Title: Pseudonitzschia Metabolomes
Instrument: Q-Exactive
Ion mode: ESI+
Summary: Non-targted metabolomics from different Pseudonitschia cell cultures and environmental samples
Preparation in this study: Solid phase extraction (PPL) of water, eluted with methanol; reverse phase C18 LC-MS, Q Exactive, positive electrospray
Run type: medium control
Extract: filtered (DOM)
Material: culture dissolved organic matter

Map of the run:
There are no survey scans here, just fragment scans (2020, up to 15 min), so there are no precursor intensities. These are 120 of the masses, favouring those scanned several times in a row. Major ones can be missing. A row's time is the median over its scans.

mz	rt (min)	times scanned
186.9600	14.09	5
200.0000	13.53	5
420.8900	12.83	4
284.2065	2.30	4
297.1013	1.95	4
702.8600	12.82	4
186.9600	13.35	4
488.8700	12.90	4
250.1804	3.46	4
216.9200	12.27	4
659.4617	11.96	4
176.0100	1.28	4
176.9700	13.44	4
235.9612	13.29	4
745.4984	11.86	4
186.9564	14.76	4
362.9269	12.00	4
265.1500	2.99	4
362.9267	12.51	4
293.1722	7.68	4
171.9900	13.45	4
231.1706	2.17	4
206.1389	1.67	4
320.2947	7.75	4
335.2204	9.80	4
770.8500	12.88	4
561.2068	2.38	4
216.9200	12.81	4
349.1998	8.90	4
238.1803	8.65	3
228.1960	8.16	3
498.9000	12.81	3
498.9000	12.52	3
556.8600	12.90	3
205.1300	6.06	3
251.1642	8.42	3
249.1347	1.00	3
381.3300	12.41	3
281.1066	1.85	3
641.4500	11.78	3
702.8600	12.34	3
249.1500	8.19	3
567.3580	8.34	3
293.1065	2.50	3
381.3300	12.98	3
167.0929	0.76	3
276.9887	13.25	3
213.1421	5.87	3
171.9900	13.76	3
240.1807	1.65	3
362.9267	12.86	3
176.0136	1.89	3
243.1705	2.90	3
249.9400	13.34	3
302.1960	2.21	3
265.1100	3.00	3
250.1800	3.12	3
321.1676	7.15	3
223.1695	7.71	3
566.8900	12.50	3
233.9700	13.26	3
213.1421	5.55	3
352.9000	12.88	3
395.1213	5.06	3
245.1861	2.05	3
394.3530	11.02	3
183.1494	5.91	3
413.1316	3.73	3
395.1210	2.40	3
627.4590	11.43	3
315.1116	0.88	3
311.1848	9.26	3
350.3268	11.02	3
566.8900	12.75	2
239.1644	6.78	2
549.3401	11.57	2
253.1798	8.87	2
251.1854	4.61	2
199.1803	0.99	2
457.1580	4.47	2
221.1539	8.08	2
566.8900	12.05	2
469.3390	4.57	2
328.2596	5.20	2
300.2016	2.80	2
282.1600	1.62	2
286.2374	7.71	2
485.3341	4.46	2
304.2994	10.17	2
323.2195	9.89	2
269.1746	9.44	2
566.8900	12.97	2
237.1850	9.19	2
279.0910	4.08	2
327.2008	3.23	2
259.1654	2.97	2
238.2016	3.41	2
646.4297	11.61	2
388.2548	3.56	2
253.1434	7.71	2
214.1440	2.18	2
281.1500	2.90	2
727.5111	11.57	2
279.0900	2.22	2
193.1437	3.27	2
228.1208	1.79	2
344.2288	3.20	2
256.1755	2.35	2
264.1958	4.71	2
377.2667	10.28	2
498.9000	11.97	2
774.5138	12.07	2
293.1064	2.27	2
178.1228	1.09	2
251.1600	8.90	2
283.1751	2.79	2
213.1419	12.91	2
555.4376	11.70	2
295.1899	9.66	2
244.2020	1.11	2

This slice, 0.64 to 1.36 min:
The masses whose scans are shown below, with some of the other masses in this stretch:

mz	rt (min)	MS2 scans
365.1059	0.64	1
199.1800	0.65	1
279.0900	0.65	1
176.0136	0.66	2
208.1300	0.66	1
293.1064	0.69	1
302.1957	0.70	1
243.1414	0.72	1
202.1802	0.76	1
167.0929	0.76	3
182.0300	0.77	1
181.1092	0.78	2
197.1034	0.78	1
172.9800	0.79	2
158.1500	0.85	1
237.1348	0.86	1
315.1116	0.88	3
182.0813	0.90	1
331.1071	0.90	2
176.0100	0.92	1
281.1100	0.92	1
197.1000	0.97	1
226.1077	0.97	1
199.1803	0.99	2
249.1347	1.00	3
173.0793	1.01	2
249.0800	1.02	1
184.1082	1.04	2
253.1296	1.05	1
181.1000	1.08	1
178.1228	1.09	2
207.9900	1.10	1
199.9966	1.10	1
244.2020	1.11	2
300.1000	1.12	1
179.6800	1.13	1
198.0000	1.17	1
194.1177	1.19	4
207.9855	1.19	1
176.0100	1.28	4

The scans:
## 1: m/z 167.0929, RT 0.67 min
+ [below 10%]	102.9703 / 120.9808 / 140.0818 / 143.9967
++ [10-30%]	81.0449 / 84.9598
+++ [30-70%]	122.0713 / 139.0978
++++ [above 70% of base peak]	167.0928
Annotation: Ion formula C7H11N4O+; adduct and structure open. Confidence 1.00.
Fragment ions:
  167.0928 = precursor
  140.0818 = C6H10N3O+ (loss of HCN)
  139.0978 = C6H11N4+ (loss of CO)
  122.0713 = C6H8N3+ (loss of CH3NO)
  81.0449 = C4H5N2+ (loss of C3H6N2O)

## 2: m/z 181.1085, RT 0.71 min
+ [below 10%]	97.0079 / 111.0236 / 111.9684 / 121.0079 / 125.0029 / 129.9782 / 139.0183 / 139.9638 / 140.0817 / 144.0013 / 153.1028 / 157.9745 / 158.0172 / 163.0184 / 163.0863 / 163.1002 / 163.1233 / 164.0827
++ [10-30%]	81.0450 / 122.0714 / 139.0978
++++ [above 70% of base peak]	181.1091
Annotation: Ion C8H13N4O+, likely [M+H]+ of C8H12N4O; structure open. This scan alone may not settle the call. Confidence 0.92.
Structure candidates for C8H12N4O [M+H]+, most likely first:
  N-[(4-amino-2-methylpyrimidin-5-yl)methyl]acetamide, CC(=O)NCc1cnc(C)nc1N, p=0.28
  other, p=0.72
Fragment ions:
  181.1091 = precursor
  164.0827 = C8H10N3O+ (loss of NH3)
  140.0817 = C6H10N3O+ (loss of C2H3N)
  139.0978 = C6H11N4+ (loss of C2H2O)
  122.0714 = C6H8N3+ (loss of C2H5NO)
  81.0450 = C4H5N2+

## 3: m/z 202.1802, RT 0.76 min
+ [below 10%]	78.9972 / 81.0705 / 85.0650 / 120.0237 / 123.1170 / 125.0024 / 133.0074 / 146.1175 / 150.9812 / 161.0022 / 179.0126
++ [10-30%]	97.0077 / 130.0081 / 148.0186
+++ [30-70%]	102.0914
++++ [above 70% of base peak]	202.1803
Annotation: Ion formula C11H24NO2+; adduct and structure open.

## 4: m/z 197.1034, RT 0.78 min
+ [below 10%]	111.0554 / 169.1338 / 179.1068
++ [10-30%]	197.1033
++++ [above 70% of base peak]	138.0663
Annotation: Ion C8H13N4O2+, likely [M+H]+ of C8H12N4O2; structure open. Confidence 0.94.
Fragment ions:
  197.1033 = precursor
  138.0663 = C6H8N3O+ (loss of C2H5NO)
  111.0554 = C5H7N2O+ (loss of C3H6N2O)

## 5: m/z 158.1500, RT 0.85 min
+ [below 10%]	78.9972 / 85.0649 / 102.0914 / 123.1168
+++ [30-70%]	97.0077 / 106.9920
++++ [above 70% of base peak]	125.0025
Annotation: Unknown.

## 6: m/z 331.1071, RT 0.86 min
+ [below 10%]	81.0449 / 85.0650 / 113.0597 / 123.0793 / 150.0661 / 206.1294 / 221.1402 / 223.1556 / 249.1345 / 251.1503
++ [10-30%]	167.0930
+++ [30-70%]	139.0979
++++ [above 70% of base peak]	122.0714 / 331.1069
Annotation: Ion C12H19N4O5S+, likely [M+H]+ of C12H18N4O5S; structure open. Confidence 0.95.
Structure candidates for C12H18N4O5S [M+H]+, most likely first:
  CC(=C(CCO)S(=O)(=O)O)N(C=O)Cc1cnc(C)nc1N, p=0.34
  other, p=0.66
Fragment ions:
  331.1069 = precursor
  251.1503 = C12H19N4O2+ (loss of SO3)
  249.1345 = C12H17N4O2+ (loss of H2O3S)
  167.0930 = C7H11N4O+
  150.0661 = C7H8N3O+
  139.0979 = C6H11N4+
  122.0714 = C6H8N3+
  85.0650 = C5H9O+
  81.0449 = C4H5N2+

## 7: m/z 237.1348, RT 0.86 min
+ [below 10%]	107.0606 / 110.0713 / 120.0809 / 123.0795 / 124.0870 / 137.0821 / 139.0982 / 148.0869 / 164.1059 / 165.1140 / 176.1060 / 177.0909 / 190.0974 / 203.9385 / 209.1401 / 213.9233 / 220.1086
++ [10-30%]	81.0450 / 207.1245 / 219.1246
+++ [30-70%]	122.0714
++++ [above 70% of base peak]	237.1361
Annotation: Ion formula C11H17N4O2+; adduct and structure open. Confidence 0.98.
Fragment ions:
  237.1361 = precursor
  220.1086 = C11H14N3O2+ (loss of NH3)
  219.1246 = C11H15N4O+ (loss of H2O)
  209.1401 = C10H17N4O+ (loss of CO)
  207.1245 = C10H15N4O+ (loss of CH2O)
  190.0974 = C10H12N3O+ (loss of CH5NO)
  176.1060 = C9H12N4+•
  165.1140 = C8H13N4+ (loss of C3H4O2)
  164.1059 = C8H12N4+•
  148.0869 = C8H10N3+ (loss of C3H7NO2)
  139.0982 = C6H11N4+ (loss of C5H6O2)
  137.0821 = C6H9N4+
  124.0870 = C6H10N3+
  123.0795 = C6H9N3+•
  122.0714 = C6H8N3+
  120.0809 = C8H10N+
  110.0713 = C5H8N3+
  107.0606 = C6H7N2+
  81.0450 = C4H5N2+

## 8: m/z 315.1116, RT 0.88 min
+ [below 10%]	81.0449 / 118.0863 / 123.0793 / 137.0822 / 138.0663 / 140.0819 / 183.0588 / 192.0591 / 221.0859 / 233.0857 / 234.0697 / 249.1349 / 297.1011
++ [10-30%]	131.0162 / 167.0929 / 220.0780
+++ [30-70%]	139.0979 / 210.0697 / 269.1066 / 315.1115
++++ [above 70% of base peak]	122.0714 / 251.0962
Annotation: Ion formula probably C12H19N4O4S+. Confidence 0.64.
Structure candidates for C12H18N4O4S [M+H]+, most likely first:
  CC(=C(CCO)S(=O)O)N(C=O)Cc1cnc(C)nc1N, p=0.12
  other, p=0.88
Fragment ions:
  315.1115 = precursor
  297.1011 = C12H17N4O3S+ (loss of H2O)
  269.1066 = C11H17N4O2S+ (loss of CH2O2)
  251.0962 = C11H15N4OS+ (loss of CH2O2 + H2O)
  233.0857 = C11H13N4S+
  220.0780 = C10H12N4S+•
  210.0697 = C9H12N3OS+
  192.0591 = C9H10N3S+
  167.0929 = C7H11N4O+
  140.0819 = C6H10N3O+
  139.0979 = C6H11N4+
  138.0663 = C6H8N3O+
  131.0162 = C5H7O2S+
  122.0714 = C6H8N3+
  81.0449 = C4H5N2+

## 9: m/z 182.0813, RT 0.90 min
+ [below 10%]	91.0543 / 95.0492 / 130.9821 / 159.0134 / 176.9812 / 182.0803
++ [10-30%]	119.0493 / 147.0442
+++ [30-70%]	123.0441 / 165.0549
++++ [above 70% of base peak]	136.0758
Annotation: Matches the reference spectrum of Tyrosine. Formula C9H11NO3, ion [M+H]+, structure NC(Cc1ccc(O)cc1)C(=O)O.
Fragment ions:
  182.0803 = precursor
  165.0549 = C9H9O3+ (loss of NH3)
  147.0442 = C9H7O2+ (loss of H2O + NH3)
  136.0758 = C8H10NO+ (loss of CH2O2)
  123.0441 = C7H7O2+ (loss of C2H5NO)
  119.0493 = C8H7O+ (loss of CH5NO2)
  95.0492 = C6H7O+ (loss of C3H5NO2)
  91.0543 = C7H7+ (loss of C2H5NO3)

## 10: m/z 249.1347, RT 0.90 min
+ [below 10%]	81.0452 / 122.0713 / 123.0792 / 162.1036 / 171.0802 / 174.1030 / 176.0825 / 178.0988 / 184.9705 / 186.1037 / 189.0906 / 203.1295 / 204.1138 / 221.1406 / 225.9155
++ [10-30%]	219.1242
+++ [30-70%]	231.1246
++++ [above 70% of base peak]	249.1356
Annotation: Ion C12H17N4O2+, likely [M+H]+ of C12H16N4O2; structure open. Confidence 0.74.
Fragment ions:
  249.1356 = precursor
  231.1246 = C12H15N4O+ (loss of H2O)
  219.1242 = C11H15N4O+ (loss of CH2O)
  204.1138 = C11H14N3O+ (loss of CH3NO)
  203.1295 = C11H15N4+ (loss of CH2O2)
  186.1037 = C11H12N3+ (loss of CH5NO2)
  174.1030 = C10H12N3+ (loss of C2H5NO2)
  123.0792 = C6H9N3+•
  122.0713 = C6H8N3+
  81.0452 = C4H5N2+

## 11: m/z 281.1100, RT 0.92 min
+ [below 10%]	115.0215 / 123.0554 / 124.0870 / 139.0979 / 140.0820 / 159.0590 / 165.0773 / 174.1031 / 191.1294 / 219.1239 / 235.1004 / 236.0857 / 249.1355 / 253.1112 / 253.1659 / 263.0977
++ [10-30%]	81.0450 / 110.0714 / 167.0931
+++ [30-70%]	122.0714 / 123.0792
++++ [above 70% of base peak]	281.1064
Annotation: By mass alone: 81.0450 C4H5N2+. Tentative formulas, best first: C8H17N4O7+, score 0.34.

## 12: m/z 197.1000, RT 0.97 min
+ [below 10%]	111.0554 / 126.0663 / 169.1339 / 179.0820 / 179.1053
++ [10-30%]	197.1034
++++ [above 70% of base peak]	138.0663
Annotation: No annotation.

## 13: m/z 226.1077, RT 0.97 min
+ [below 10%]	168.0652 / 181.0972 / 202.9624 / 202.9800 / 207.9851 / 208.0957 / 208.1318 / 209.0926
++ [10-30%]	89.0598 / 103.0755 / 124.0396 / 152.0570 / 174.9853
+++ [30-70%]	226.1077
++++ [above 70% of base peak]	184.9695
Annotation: Ion formula C11H16NO4+; adduct and structure open. This scan alone may not settle the call.

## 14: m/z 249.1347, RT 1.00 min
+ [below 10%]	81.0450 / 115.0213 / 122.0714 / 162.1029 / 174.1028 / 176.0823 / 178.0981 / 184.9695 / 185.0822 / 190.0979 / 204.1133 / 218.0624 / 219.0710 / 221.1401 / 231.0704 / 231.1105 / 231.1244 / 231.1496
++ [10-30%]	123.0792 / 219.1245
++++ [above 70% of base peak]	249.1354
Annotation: Ion formula probably C12H17N4O2+. Confidence 0.78.
Fragment ions:
  249.1354 = precursor
  231.1244 = C12H15N4O+ (loss of H2O)
  219.1245 = C11H15N4O+ (loss of CH2O)
  204.1133 = C11H14N3O+ (loss of CH3NO)
  190.0979 = C10H12N3O+ (loss of C2H5NO)
  185.0822 = C10H9N4+
  178.0981 = C9H12N3O+ (loss of C3H5NO)
  176.0823 = C9H10N3O+ (loss of C3H7NO)
  174.1028 = C10H12N3+ (loss of C2H5NO2)
  162.1029 = C9H12N3+ (loss of C3H5NO2)
  123.0792 = C6H9N3+•
  122.0714 = C6H8N3+
  81.0450 = C4H5N2+

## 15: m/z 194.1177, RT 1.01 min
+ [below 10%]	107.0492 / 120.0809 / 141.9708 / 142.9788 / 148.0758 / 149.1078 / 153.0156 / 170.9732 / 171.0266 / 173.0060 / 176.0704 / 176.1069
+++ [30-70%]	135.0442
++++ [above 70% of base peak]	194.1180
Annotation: Ion formula C11H16NO2+; adduct and structure open. Confidence 1.00.
Fragment ions:
  194.1180 = precursor
  176.1069 = C11H14NO+ (loss of H2O)
  135.0442 = C8H7O2+ (loss of C3H9N)
  107.0492 = C7H7O+ (loss of C4H9NO)

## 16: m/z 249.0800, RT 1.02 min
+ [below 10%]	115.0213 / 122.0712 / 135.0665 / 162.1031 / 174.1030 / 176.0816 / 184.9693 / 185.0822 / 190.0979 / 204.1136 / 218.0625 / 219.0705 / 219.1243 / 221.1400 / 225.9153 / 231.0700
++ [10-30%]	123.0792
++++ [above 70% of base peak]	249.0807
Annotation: Mass differences fit H2O to 231.0700, CH2O to 219.0705. By mass alone: 174.1030 C10H12N3+, 162.1031 C9H12N3+, 135.0665 C6H7N4+, 122.0712 C6H8N3+.

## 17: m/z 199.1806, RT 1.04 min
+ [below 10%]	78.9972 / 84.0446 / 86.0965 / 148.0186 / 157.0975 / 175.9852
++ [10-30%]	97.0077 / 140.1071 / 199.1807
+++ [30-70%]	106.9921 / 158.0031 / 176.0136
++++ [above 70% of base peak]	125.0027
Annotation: Mass differences fit C3H9N to 140.1071. By mass alone: 140.1071 C8H14NO+.

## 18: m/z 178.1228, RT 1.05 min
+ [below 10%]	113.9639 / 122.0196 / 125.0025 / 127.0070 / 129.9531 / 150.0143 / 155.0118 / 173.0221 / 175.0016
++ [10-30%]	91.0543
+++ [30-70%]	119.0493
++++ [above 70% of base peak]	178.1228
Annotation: Ion formula C11H16NO+; adduct and structure open. Confidence 1.00.
Structure candidates for C11H16NO [M]+, most likely first:
  trimethyl(phenacyl)azanium, C[N+](C)(C)CC(=O)c1ccccc1, p=0.51
  other, p=0.49
Fragment ions:
  178.1228 = precursor
  119.0493 = C8H7O+ (loss of C3H9N)
  91.0543 = C7H7+ (loss of C4H9NO)

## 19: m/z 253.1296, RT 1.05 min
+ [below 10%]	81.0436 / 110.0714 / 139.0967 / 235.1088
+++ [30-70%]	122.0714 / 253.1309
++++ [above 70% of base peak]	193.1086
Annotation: Ion formula C11H17N4O3+; adduct and structure open. Confidence 0.99.
Structure candidates for C11H16N4O3 [M+H]+, most likely first:
  CC(=O)OCCC(=O)NCc1cnc(C)nc1N (in silico), p=0.13
  other, p=0.87
Fragment ions:
  253.1309 = precursor
  193.1086 = C9H13N4O+ (loss of C2H4O2)
  122.0714 = C6H8N3+
  110.0714 = C5H8N3+

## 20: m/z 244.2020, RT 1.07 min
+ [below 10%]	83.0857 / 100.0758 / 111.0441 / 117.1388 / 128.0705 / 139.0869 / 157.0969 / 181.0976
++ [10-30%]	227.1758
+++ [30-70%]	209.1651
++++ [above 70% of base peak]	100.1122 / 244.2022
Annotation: Tentatively N'-(6-aminohexyl)hexanediamide, NCCCCCCNC(=O)CCCCC(N)=O (C12H25N3O2, [M+H]+). Confidence 0.52.
Structure candidates for C12H25N3O2 [M+H]+, most likely first:
  N'-(6-aminohexyl)hexanediamide, NCCCCCCNC(=O)CCCCC(N)=O, p=0.52
  other, p=0.48
Fragment ions:
  244.2022 = precursor
  227.1758 = C12H23N2O2+ (loss of NH3)
  209.1651 = C12H21N2O+ (loss of H2O + NH3)
  157.0969 = C7H13N2O2+ (loss of C5H13N)
  128.0705 = C6H10NO2+
  117.1388 = C6H17N2+
  100.1122 = C6H14N+
  83.0857 = C6H11+

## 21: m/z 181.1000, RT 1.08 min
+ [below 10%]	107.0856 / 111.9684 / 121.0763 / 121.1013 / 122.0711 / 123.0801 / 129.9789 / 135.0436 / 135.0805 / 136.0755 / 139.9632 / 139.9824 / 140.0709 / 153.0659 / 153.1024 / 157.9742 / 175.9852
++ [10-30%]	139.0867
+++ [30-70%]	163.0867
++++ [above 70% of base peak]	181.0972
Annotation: Ion formula C9H13N2O2+; adduct and structure open. Confidence 0.91.
Fragment ions:
  181.0972 = precursor
  163.0867 = C9H11N2O+ (loss of H2O)
  140.0709 = C7H10NO2+ (loss of C2H3N)
  139.0867 = C7H11N2O+ (loss of C2H2O)
  107.0856 = C8H11+ (loss of CH2N2O2)

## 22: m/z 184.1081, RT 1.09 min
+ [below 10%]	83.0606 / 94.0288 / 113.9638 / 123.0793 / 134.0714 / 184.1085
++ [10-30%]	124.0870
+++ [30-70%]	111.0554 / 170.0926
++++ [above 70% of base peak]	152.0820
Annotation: Ion C8H14N3O2+, likely [M+H]+ of C8H13N3O2; structure open. Confidence 0.95.
Fragment ions:
  184.1085 = precursor
  170.0926 = C7H12N3O2+ (loss of CH2)
  152.0820 = C7H10N3O+ (loss of CH4O)
  134.0714 = C7H8N3+
  124.0870 = C6H10N3+ (loss of C2H4O2)
  111.0554 = C5H7N2O+ (loss of C3H7NO)

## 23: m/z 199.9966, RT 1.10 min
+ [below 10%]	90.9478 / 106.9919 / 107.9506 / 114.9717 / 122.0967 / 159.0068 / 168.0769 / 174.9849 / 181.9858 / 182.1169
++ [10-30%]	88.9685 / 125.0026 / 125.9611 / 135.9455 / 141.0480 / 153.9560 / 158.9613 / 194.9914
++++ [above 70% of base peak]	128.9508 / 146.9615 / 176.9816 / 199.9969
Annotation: Likely inorganic or metal-containing ion. Confidence 0.80.

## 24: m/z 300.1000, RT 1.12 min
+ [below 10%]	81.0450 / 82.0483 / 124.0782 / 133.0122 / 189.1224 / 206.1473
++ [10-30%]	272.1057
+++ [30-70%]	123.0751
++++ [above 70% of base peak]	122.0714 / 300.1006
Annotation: Mass differences fit CO to 272.1057. By mass alone: 122.0714 C6H8N3+, 81.0450 C4H5N2+.

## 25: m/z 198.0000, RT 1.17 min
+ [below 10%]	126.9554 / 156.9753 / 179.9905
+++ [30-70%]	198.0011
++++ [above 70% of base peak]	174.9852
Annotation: Likely inorganic or metal-containing ion. Confidence 0.80.

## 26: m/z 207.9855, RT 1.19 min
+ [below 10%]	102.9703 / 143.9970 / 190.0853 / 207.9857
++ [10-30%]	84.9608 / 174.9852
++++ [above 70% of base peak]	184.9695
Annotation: Likely inorganic or metal-containing ion. Confidence 0.80.

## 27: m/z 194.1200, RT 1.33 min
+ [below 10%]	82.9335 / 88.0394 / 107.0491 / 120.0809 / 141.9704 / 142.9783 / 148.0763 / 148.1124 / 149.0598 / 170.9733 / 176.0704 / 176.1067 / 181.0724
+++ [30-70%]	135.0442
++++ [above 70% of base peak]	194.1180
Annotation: Ion C11H16NO2+, likely [M+H]+ of C11H15NO2; structure open. Confidence 0.86.
Structure candidates for C11H15NO2 [M+H]+, most likely first:
  1,3-Benzodioxolylbutanamine, CCC(N)Cc1ccc2c(c1)OCO2, p=0.04
  CNC(C)Cc1cccc(C(=O)O)c1 (in silico), p=0.03
  2-phenyl-2-(propan-2-ylamino)acetic acid, CC(C)NC(C(=O)O)c1ccccc1, p=0.03
  other, p=0.90
Fragment ions:
  194.1180 = precursor
  176.1067 = C11H14NO+ (loss of H2O)
  149.0598 = C9H9O2+ (loss of C2H7N)
  148.1124 = C10H14N+ (loss of CH2O2)
  148.0763 = C9H10NO+ (loss of C2H6O)
  135.0442 = C8H7O2+ (loss of C3H9N)
  120.0809 = C8H10N+ (loss of C3H6O2)
  107.0491 = C7H7O+ (loss of C4H9NO)
  88.0394 = C3H6NO2+

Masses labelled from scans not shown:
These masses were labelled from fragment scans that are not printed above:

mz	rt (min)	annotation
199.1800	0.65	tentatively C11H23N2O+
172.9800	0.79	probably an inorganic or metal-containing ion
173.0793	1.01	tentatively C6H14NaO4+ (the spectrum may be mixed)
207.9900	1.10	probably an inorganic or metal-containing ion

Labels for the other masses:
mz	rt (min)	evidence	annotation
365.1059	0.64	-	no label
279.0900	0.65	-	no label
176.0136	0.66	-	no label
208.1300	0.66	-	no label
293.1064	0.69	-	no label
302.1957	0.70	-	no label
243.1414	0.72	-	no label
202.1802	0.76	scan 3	probably C11H24NO2+
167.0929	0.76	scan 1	C7H11N4O+
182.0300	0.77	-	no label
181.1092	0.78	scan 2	probably C8H12N4O [M+H]+
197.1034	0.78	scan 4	probably C8H12N4O2 [M+H]+
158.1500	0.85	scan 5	no label
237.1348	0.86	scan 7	C11H17N4O2+
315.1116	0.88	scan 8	tentatively C12H19N4O4S+
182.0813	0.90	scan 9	putatively Tyrosine, C9H11NO3 [M+H]+
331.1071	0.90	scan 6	probably C12H18N4O5S [M+H]+
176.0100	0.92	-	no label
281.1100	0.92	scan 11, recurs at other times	no label (perhaps background, or a peak's tail)
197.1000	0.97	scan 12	no label
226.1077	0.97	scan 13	probably C11H16NO4+
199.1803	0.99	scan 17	no label
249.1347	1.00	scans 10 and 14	probably C12H16N4O2 [M+H]+
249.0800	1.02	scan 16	no label
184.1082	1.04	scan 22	probably C8H13N3O2 [M+H]+
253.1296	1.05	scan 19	C11H17N4O3+
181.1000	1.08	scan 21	C9H13N2O2+
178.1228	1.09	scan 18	C11H16NO+
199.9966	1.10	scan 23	probably an inorganic or metal-containing ion
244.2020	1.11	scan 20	tentatively N'-(6-aminohexyl)hexanediamide, C12H25N3O2 [M+H]+, usually a lab contaminant
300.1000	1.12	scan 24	no label
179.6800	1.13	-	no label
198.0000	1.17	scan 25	probably an inorganic or metal-containing ion
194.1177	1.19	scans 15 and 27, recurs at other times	probably C11H15NO2 [M+H]+ (perhaps background, or a peak's tail)
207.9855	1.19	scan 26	probably an inorganic or metal-containing ion
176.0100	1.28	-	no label